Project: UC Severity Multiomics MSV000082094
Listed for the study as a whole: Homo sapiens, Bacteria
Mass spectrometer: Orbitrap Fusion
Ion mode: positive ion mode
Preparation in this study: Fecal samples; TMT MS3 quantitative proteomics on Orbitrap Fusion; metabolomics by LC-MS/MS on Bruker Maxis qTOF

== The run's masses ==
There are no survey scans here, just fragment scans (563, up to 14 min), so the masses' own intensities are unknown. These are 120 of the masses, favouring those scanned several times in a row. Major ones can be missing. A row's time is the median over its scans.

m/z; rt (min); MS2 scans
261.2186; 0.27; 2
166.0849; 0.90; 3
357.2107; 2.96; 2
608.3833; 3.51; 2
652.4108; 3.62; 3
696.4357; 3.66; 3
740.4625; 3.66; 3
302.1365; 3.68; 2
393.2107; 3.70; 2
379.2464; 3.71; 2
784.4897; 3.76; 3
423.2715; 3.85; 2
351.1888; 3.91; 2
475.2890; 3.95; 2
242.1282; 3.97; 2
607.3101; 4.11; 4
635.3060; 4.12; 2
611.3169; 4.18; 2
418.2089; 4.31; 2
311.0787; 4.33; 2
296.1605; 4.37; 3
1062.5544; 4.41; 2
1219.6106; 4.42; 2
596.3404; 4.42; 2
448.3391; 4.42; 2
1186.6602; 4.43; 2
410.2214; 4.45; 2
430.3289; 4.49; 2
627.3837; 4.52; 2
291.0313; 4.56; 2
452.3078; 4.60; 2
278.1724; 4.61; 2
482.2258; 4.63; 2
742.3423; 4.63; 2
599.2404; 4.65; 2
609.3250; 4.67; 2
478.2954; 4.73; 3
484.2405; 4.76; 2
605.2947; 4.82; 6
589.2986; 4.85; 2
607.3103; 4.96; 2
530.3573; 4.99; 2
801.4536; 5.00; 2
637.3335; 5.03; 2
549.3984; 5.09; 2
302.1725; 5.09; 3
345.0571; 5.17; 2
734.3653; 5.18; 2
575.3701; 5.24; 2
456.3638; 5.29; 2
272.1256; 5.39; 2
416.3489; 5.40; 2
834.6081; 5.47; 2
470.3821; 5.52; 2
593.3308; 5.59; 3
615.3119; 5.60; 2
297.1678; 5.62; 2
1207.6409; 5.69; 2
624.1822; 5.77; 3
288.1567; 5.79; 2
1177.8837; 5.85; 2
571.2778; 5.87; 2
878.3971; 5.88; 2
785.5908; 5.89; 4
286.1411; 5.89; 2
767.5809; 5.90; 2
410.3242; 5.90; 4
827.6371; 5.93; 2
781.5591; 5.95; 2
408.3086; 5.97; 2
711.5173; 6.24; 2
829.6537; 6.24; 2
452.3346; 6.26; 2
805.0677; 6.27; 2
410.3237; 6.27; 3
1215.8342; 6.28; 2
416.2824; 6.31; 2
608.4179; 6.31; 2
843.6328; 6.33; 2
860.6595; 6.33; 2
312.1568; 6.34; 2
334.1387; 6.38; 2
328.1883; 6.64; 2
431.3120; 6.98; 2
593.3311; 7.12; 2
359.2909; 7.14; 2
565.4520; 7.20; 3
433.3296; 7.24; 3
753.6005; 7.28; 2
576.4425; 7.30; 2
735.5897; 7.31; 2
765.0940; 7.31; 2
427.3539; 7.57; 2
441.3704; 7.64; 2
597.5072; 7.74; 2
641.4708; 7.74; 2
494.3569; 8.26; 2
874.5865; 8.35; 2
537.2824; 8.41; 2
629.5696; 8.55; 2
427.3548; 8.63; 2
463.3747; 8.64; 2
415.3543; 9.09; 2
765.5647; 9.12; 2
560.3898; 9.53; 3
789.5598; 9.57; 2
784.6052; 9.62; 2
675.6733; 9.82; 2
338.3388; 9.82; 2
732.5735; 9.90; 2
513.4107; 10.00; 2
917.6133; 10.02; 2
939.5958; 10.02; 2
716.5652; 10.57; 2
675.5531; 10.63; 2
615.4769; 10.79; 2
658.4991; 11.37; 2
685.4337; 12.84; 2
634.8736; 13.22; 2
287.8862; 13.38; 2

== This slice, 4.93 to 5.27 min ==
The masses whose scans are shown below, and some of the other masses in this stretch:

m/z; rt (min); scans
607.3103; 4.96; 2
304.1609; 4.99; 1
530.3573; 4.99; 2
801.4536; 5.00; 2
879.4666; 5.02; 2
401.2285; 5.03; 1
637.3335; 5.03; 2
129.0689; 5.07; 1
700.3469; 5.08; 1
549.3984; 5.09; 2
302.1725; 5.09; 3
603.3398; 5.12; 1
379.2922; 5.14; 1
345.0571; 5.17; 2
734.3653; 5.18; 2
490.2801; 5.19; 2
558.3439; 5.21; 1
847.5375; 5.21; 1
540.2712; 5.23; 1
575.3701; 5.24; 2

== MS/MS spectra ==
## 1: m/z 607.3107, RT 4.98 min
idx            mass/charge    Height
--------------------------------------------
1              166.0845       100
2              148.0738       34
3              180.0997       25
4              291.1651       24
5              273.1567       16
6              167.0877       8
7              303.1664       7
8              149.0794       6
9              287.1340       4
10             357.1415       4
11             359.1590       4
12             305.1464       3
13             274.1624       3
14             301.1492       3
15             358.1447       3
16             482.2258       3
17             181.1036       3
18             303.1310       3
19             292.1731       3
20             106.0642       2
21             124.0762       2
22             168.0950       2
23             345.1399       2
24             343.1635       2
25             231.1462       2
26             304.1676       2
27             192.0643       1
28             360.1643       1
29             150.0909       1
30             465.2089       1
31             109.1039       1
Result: C33H43N4O7+; most likely C33H42N4O7 as [M+H]+. No structure assigned. Likely class: Tetrapyrroles and derivatives.
Peaks: 148.0738 C9H10NO+ | 166.0845 C9H12NO2+ | 180.0997 C10H14NO2+

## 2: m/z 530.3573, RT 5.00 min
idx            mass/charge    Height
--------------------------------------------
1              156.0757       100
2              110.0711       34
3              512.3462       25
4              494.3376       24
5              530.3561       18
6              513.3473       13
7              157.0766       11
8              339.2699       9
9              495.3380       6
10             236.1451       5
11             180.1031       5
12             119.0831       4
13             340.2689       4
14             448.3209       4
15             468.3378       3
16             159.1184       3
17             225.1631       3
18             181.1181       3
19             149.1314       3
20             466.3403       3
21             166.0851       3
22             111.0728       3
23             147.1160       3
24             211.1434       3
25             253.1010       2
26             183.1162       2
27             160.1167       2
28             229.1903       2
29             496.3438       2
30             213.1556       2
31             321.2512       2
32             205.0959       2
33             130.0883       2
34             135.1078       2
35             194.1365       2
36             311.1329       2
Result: Likely His-DCA, CC(CCC(=O)NC(Cc1cnc[nH]1)C(=O)O)C1CCC2C3CCC4CC(O)CCC4(C)C3CC(O)C12C or a close isomer (C30H47N3O5, [M+H]+). Likely class: Steroids and steroid derivatives.
Peaks: 110.0711 C5H8N3+ | 119.0831 C9H11+ | 156.0757 C6H10N3O2+ | 236.1451 C10H22NO5+ | 494.3376 C30H44N3O3+ | 512.3462 C30H46N3O4+ | 530.3561 C30H48N3O5+ (precursor)

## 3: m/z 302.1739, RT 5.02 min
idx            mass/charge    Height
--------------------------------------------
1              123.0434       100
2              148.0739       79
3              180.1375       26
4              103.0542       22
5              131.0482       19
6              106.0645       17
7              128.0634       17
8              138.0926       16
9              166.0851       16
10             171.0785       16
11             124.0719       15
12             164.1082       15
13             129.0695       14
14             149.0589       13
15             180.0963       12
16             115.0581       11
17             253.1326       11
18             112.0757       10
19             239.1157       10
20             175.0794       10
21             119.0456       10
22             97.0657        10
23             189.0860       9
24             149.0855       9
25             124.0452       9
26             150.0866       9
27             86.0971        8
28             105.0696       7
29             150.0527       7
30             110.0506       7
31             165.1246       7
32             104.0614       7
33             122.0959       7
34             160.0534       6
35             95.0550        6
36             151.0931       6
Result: C18H24NO3+; most likely C18H23NO3 as [M+H]+. No structure assigned. A better scan would help confirm this.
Peaks: 86.0971 C5H12N+ | 97.0657 C6H9O+ | 103.0542 C8H7+ | 105.0696 C8H9+ | 106.0645 C7H8N+ | 112.0757 C6H10NO+ | 122.0959 C8H12N+ | 123.0434 C7H7O2+ | 129.0695 C10H9+ | 131.0482 C9H7O+ | 148.0739 C9H10NO+ | 149.0589 C9H9O2+ | 150.0527 C8H8NO2+ | 165.1246 C11H17O+ | 166.0851 C9H12NO2+ | 171.0785 C12H11O+ | 180.1375 C11H18NO+
Candidates for C18H23NO3 [M+H]+, with the chance of each: O=C(C=CC=CCCc1ccc(O)c(O)c1)N1CCCCC1 (in silico), p=0.14 | other, p=0.86

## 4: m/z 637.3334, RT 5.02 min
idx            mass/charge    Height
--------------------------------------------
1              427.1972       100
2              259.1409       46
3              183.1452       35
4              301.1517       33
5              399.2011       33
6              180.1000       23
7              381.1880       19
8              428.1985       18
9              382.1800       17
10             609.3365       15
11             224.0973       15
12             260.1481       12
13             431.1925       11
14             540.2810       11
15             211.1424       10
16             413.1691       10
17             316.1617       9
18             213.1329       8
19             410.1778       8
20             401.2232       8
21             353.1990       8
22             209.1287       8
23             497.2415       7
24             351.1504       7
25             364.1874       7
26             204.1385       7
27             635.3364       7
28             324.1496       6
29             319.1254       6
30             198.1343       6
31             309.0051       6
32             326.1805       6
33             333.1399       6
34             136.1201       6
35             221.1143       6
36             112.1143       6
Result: C33H45N6O7+; most likely C33H44N6O7 as [M+H]+. No structure assigned. A better scan would help confirm this.
Peaks: 180.1000 C10H14NO2+ | 198.1343 C8H16N5O+ | 204.1385 C13H18NO+ | 211.1424 C11H19N2O2+ | 213.1329 C9H17N4O2+ | 224.0973 C5H14N5O5+ | 410.1778 C21H24N5O4+ | 540.2810 C28H38N5O6+ | 609.3365 C32H45N6O6+
Candidates for C33H44N6O7 [M+H]+, with the chance of each: CC(C)CC1NC(=O)C2CCCN2C(=O)C(NC(=O)C2CCC(=O)N2)C(C(C)C)c2ccc3c(c[nH]c3c2)CC(C(=O)O)NC1=O (in silico), p=0.06 | CCC(C)C1NC(=O)C2CCCN2C(=O)C(NC(=O)C2CCC(=O)N2)C(C(C)C)c2ccc3c(c[nH]c3c2)CC(C(=O)O)NC1=O (in silico), p=0.05 | other, p=0.89

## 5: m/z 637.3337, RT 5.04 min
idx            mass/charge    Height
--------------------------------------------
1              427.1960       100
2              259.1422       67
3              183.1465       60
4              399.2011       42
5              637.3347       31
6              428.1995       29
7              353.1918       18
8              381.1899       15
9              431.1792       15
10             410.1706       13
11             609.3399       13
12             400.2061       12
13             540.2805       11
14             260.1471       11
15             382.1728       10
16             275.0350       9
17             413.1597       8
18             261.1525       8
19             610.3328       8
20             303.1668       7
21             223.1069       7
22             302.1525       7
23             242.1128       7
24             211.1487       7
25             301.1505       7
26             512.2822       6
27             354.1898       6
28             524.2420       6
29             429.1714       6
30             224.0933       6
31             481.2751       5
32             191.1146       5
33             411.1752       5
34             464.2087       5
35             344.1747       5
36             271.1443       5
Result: C33H45N6O7+; most likely C33H44N6O7 as [M+H]+. No structure assigned.
Peaks: 223.1069 C11H15N2O3+ | 224.0933 C12H10N5+ | 242.1128 C10H16N3O4+ | 259.1422 C15H19N2O2+ | 261.1525 C10H21N4O4+ | 302.1525 C21H20NO+ | 344.1747 C22H22N3O+ | 410.1706 C22H24N3O5+ | 524.2420 C27H34N5O6+ | 540.2805 C28H38N5O6+ | 609.3399 C32H45N6O6+ | 637.3347 C33H45N6O7+ (precursor)
Candidates for C33H44N6O7 [M+H]+, with the chance of each: CC(C)CC1NC(=O)C2CCCN2C(=O)C(NC(=O)C2CCC(=O)N2)C(C(C)C)c2ccc3c(c[nH]c3c2)CC(C(=O)O)NC1=O (in silico), p=0.07 | CCC(C)C1NC(=O)C2CCCN2C(=O)C(NC(=O)C2CCC(=O)N2)C(C(C)C)c2ccc3c(c[nH]c3c2)CC(C(=O)O)NC1=O (in silico), p=0.07 | other, p=0.86

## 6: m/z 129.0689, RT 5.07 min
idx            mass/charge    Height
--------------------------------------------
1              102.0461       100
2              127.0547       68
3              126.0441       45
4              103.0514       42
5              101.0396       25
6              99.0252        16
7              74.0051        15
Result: Tentative composition C10H9+. The call may need more than this one scan.

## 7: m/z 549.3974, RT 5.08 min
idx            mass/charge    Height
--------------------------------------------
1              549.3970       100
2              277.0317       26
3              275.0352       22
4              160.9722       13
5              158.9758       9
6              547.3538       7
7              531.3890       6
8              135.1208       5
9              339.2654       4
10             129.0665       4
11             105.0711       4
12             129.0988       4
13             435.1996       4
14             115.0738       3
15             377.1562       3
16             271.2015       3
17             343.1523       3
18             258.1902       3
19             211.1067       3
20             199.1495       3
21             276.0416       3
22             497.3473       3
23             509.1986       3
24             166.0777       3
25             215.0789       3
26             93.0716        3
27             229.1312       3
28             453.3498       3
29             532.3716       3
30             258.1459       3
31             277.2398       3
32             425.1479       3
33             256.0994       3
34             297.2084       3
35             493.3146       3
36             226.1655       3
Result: Precursor loses NH3 to 532.3716, H2O to 531.3890. No confident formula. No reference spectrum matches.

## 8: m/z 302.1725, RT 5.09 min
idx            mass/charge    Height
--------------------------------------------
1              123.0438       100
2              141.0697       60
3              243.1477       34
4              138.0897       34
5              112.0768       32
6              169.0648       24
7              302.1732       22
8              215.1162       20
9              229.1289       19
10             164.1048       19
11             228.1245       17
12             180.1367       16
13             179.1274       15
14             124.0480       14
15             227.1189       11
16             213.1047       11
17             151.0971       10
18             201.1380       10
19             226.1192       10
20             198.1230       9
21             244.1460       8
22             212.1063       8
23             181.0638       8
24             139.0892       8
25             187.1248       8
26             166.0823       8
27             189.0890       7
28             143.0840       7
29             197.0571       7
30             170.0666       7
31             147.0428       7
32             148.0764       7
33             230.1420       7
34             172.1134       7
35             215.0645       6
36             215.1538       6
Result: C18H24NO3+; most likely C18H23NO3 as [M+H]+. No structure assigned.
Peaks: 123.0438 C7H7O2+ | 138.0897 C8H12NO+ | 141.0697 C11H9+ | 143.0840 C11H11+ | 147.0428 C9H7O2+ | 148.0764 C9H10NO+ | 164.1048 C10H14NO+ | 169.0648 C12H9O+ | 180.1367 C11H18NO+ | 189.0890 C12H13O2+ | 212.1063 C14H14NO+ | 226.1192 C15H16NO+ | 302.1732 C18H24NO3+ (precursor)
Candidates for C18H23NO3 [M+H]+, with the chance of each: O=C(C=CC=CCCc1ccc(O)c(O)c1)N1CCCCC1 (in silico), p=0.17 | other, p=0.83

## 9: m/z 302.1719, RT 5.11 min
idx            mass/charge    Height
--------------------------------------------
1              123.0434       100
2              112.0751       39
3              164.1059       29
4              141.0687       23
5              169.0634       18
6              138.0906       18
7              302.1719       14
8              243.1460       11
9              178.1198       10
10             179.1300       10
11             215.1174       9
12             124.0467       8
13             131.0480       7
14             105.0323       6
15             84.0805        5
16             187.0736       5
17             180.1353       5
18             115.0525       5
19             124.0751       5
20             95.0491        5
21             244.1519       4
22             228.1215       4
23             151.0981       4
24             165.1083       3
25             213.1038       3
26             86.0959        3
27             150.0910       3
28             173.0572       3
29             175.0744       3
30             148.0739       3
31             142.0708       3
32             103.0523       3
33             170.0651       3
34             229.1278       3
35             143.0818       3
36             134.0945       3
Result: C18H24NO3+; most likely C18H23NO3 as [M+H]+. No structure assigned.
Peaks: 84.0805 C5H10N+ | 95.0491 C6H7O+ | 105.0323 C7H5O+ | 112.0751 C6H10NO+ | 115.0525 C9H7+ | 123.0434 C7H7O2+ | 124.0751 C7H10NO+ | 131.0480 C9H7O+ | 138.0906 C8H12NO+ | 141.0687 C11H9+ | 164.1059 C10H14NO+ | 169.0634 C12H9O+ | 178.1198 C11H16NO+ | 187.0736 C12H11O2+ | 302.1719 C18H24NO3+ (precursor)
Candidates for C18H23NO3 [M+H]+, with the chance of each: O=C(C=CC=CCCc1ccc(O)c(O)c1)N1CCCCC1 (in silico), p=0.17 | other, p=0.83

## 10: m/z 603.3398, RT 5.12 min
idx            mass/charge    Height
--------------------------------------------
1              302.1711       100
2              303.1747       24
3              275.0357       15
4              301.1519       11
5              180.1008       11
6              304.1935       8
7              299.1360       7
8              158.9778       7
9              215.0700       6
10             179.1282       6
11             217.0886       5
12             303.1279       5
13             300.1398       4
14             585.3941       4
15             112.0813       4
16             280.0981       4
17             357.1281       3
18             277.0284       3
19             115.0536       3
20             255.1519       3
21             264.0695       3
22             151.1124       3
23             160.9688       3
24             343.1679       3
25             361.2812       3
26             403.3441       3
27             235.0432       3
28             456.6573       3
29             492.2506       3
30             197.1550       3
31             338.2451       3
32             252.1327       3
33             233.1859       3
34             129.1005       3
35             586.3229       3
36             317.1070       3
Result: Comes out with scan 3, and together they fit one molecule, C18H23NO3, as [M+H]+ there and [2M+H]+ here. So this ion is probably C36H47N2O6+.
Peaks: 179.1282 C8H19O4+ | 180.1008 C10H14NO2+ | 215.0700 C13H11O3+ | 299.1360 C17H19N2O3+ | 300.1398 C14H22NO6+ | 301.1519 C17H21N2O3+ | 302.1711 C18H24NO3+

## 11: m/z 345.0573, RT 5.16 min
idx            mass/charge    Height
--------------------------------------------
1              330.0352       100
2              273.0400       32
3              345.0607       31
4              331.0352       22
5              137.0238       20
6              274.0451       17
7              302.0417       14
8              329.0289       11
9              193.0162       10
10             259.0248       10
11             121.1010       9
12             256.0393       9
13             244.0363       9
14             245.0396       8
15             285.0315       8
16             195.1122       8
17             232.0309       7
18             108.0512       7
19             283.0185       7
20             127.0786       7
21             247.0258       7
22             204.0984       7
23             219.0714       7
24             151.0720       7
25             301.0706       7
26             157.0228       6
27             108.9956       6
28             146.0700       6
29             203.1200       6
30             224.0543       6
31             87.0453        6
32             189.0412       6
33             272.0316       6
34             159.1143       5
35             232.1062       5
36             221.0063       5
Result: Tentative composition C17H13O8+.
Peaks: 137.0238 C7H5O3+ | 259.0248 C13H7O6+ | 273.0400 C14H9O6+ | 301.0706 C16H13O6+ | 329.0289 C16H9O8+ | 345.0607 C17H13O8+ (precursor)

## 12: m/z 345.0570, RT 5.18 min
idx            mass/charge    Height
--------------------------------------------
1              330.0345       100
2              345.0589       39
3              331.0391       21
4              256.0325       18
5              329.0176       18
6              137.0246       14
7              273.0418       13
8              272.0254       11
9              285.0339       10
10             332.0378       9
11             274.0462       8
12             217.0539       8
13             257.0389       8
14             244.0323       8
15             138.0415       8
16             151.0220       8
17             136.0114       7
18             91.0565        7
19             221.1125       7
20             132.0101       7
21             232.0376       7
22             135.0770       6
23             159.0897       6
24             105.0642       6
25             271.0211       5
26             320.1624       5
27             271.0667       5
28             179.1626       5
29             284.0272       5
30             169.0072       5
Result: Formula candidates: C11H14N4O7P+ 0.20. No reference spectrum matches.

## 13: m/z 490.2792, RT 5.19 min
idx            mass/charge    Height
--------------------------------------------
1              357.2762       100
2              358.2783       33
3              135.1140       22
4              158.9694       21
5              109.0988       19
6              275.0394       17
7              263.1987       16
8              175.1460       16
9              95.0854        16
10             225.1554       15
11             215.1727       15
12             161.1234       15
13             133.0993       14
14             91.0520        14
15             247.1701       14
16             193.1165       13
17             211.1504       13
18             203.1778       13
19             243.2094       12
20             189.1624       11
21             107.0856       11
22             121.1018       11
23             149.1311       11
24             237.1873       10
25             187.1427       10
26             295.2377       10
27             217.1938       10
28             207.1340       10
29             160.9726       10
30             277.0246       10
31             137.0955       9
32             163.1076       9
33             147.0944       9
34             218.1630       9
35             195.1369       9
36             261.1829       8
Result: Tentative composition C24H44NO7S+.
Peaks: 91.0520 C7H7+ | 95.0854 C7H11+ | 107.0856 C8H11+ | 109.0988 C8H13+ | 121.1018 C9H13+ | 133.0993 C10H13+ | 135.1140 C10H15+ | 137.0955 C9H13O+ | 149.1311 C11H17+ | 160.9726 CH5O7S+ | 175.1460 C13H19+ | 189.1624 C14H21+ | 195.1369 C12H19O2+ | 203.1778 C15H23+ | 207.1340 C13H19O2+ | 211.1504 C13H23S+ | 217.1938 C16H25+ | 261.1829 C17H25O2+ | 263.1987 C17H27O2+ | 295.2377 C22H31+ | 357.2762 C21H41O2S+
Candidates for C24H40O7S [M+NH4]+, with the chance of each: CC(CCC(=O)O)C1CCC2C3CCC4CC(OS(=O)(=O)O)CCC4(C)C3CC(O)C12C, p=0.15 | Ursodeoxycholic acid 3-sulfate, CC(CCC(=O)O)C1CCC2C3C(O)CC4CC(OS(=O)(=O)O)CCC4(C)C3CCC12C, p=0.03 | other, p=0.82

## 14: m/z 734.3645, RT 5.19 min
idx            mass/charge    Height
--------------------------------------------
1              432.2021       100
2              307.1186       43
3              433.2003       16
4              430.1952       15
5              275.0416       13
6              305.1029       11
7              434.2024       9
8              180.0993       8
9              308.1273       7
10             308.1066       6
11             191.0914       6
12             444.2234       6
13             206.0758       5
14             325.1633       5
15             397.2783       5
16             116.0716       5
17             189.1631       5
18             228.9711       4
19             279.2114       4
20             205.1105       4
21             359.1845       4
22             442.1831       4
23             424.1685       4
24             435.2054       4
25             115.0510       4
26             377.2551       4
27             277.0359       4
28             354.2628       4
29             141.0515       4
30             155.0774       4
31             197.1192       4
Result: Formula candidates: C45H52NO8+ 0.12. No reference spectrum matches.

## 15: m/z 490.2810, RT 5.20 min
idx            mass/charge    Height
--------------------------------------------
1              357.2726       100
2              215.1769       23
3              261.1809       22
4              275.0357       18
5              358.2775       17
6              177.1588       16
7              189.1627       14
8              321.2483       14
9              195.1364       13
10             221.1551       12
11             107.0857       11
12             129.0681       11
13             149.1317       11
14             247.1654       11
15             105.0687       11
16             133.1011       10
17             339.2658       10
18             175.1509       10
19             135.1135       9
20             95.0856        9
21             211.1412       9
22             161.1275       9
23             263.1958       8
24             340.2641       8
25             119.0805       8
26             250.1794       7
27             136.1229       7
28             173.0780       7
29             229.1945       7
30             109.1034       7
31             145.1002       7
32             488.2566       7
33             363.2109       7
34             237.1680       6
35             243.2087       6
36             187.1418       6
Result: Ion formula C24H44NO7S+; adduct and structure open. Likely class: Steroids and steroid derivatives.
Peaks: 95.0856 C7H11+ | 105.0687 C8H9+ | 107.0857 C8H11+ | 129.0681 C10H9+ | 133.1011 C10H13+ | 145.1002 C11H13+ | 149.1317 C11H17+ | 173.0780 C8H13O4+ | 175.1509 C10H23S+ | 189.1627 C14H21+ | 195.1364 C12H19O2+ | 215.1769 C16H23+ | 221.1551 C11H25O2S+ | 243.2087 C18H27+ | 247.1654 C16H23O2+ | 261.1809 C17H25O2+ | 263.1958 C17H27O2+ | 339.2658 C21H39OS+ | 363.2109 C21H31O5+

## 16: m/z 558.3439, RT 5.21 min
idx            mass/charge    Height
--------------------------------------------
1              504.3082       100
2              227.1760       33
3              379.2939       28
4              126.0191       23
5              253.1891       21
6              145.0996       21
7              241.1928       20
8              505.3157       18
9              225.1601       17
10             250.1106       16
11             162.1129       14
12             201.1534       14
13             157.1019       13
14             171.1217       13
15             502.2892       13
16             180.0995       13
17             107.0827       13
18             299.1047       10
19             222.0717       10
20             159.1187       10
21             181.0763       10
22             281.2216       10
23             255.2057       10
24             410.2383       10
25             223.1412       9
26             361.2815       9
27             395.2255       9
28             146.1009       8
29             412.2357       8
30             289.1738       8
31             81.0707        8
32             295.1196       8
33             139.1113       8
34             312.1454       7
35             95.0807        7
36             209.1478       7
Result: [M+H]+ of C29H51NO7S; best candidate, uncertain: CC(CCCC(C)C1CCC2C3C(O)CC4CC(O)CCC4(C)C3CC(O)C12C)C(=O)NCCS(=O)(=O)O. Likely class: Steroids and steroid derivatives.
Peaks: 81.0707 C6H9+ | 139.1113 C9H15O+ | 145.0996 C11H13+ | 157.1019 C9H17S+ | 159.1187 C9H19S+ | 162.1129 C7H16NO3+ | 180.0995 C10H14NO2+ | 225.1601 C17H21+ | 227.1760 C17H23+ | 241.1928 C18H25+ | 250.1106 C10H20NO4S+ | 281.2216 C21H29+ | 295.1196 C12H23O6S+ | 379.2939 C27H39O+ | 395.2255 C22H35O4S+ | 412.2357 C18H38NO7S+ | 504.3082 C29H46NO4S+ | 505.3157 C26H49O7S+
Candidates for C29H51NO7S [M+H]+, with the chance of each: CC(CCCC(C)C1CCC2C3C(O)CC4CC(O)CCC4(C)C3CC(O)C12C)C(=O)NCCS(=O)(=O)O, p=0.67 | other, p=0.33

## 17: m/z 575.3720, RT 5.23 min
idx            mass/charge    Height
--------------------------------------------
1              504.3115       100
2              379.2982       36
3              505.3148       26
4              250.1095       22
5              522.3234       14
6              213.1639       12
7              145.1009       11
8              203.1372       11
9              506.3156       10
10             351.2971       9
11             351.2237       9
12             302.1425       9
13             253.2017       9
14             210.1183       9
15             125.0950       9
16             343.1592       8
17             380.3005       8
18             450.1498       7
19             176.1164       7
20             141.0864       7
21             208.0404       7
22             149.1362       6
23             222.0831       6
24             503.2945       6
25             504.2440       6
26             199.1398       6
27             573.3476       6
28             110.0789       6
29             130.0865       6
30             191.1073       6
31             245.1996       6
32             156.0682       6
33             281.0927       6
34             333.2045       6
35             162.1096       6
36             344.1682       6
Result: Appears at about the same time as scan 16, and together they fit one molecule, C29H51NO7S, as [M+H]+ there and [M+NH4]+ here. So this ion is probably C29H55N2O7S+.
Peaks: 125.0950 C8H13O+ | 130.0865 C6H12NO2+ | 145.1009 C11H13+ | 162.1096 C7H16NO3+ | 203.1372 C9H19N2O3+ | 208.0404 C10H10NO2S+ | 245.1996 C16H25N2+ | 250.1095 C10H20NO4S+ | 333.2045 C17H33O4S+ | 351.2237 C19H31N2O4+ | 351.2971 C21H39N2O2+ | 503.2945 C26H47O7S+ | 504.3115 C29H46NO4S+ | 522.3234 C29H48NO5S+

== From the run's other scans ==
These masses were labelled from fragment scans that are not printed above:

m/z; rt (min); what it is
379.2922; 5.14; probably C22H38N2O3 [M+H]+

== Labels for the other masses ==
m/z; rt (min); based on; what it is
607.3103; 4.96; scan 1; probably C33H42N4O7 [M+H]+
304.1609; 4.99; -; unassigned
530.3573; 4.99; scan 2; likely His-DCA or an isomer, C30H47N3O5 [M+H]+
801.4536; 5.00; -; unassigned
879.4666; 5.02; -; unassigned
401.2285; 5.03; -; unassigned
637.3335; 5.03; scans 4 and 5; probably C33H44N6O7 [M+H]+
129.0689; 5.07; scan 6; tentatively C10H9+
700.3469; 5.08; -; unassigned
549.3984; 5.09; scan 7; unassigned
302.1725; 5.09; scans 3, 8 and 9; probably C18H23NO3 [M+H]+
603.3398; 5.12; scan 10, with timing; probably [2M+H]+ of the molecule that gives 302.1725 (C18H23NO3)
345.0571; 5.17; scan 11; tentatively C17H13O8+
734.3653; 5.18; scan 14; unassigned
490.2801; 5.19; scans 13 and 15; tentatively C24H44NO7S+
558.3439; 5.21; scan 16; tentatively CC(CCCC(C)C1CCC2C3C(O)CC4CC(O)CCC4(C)C3CC(O)C12C)C(=O)NCCS(=O)(=O)O, C29H51NO7S [M+H]+
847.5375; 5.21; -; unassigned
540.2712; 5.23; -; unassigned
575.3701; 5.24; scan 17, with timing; probably [M+NH4]+ of the molecule that gives 558.3439 (C29H51NO7S)

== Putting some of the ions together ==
- At 5.09 min, 2 masses probably come from one molecule, C18H23NO3: 302.1725 [M+H]+ and 603.3398 [2M+H]+.
- At 5.21 min, 2 masses probably come from one molecule, tentatively CC(CCCC(C)C1CCC2C3C(O)CC4CC(O)CCC4(C)C3CC(O)C12C)C(=O)NCCS(=O)(=O)O (C29H51NO7S): 558.3439 [M+H]+ and 575.3701 [M+NH4]+.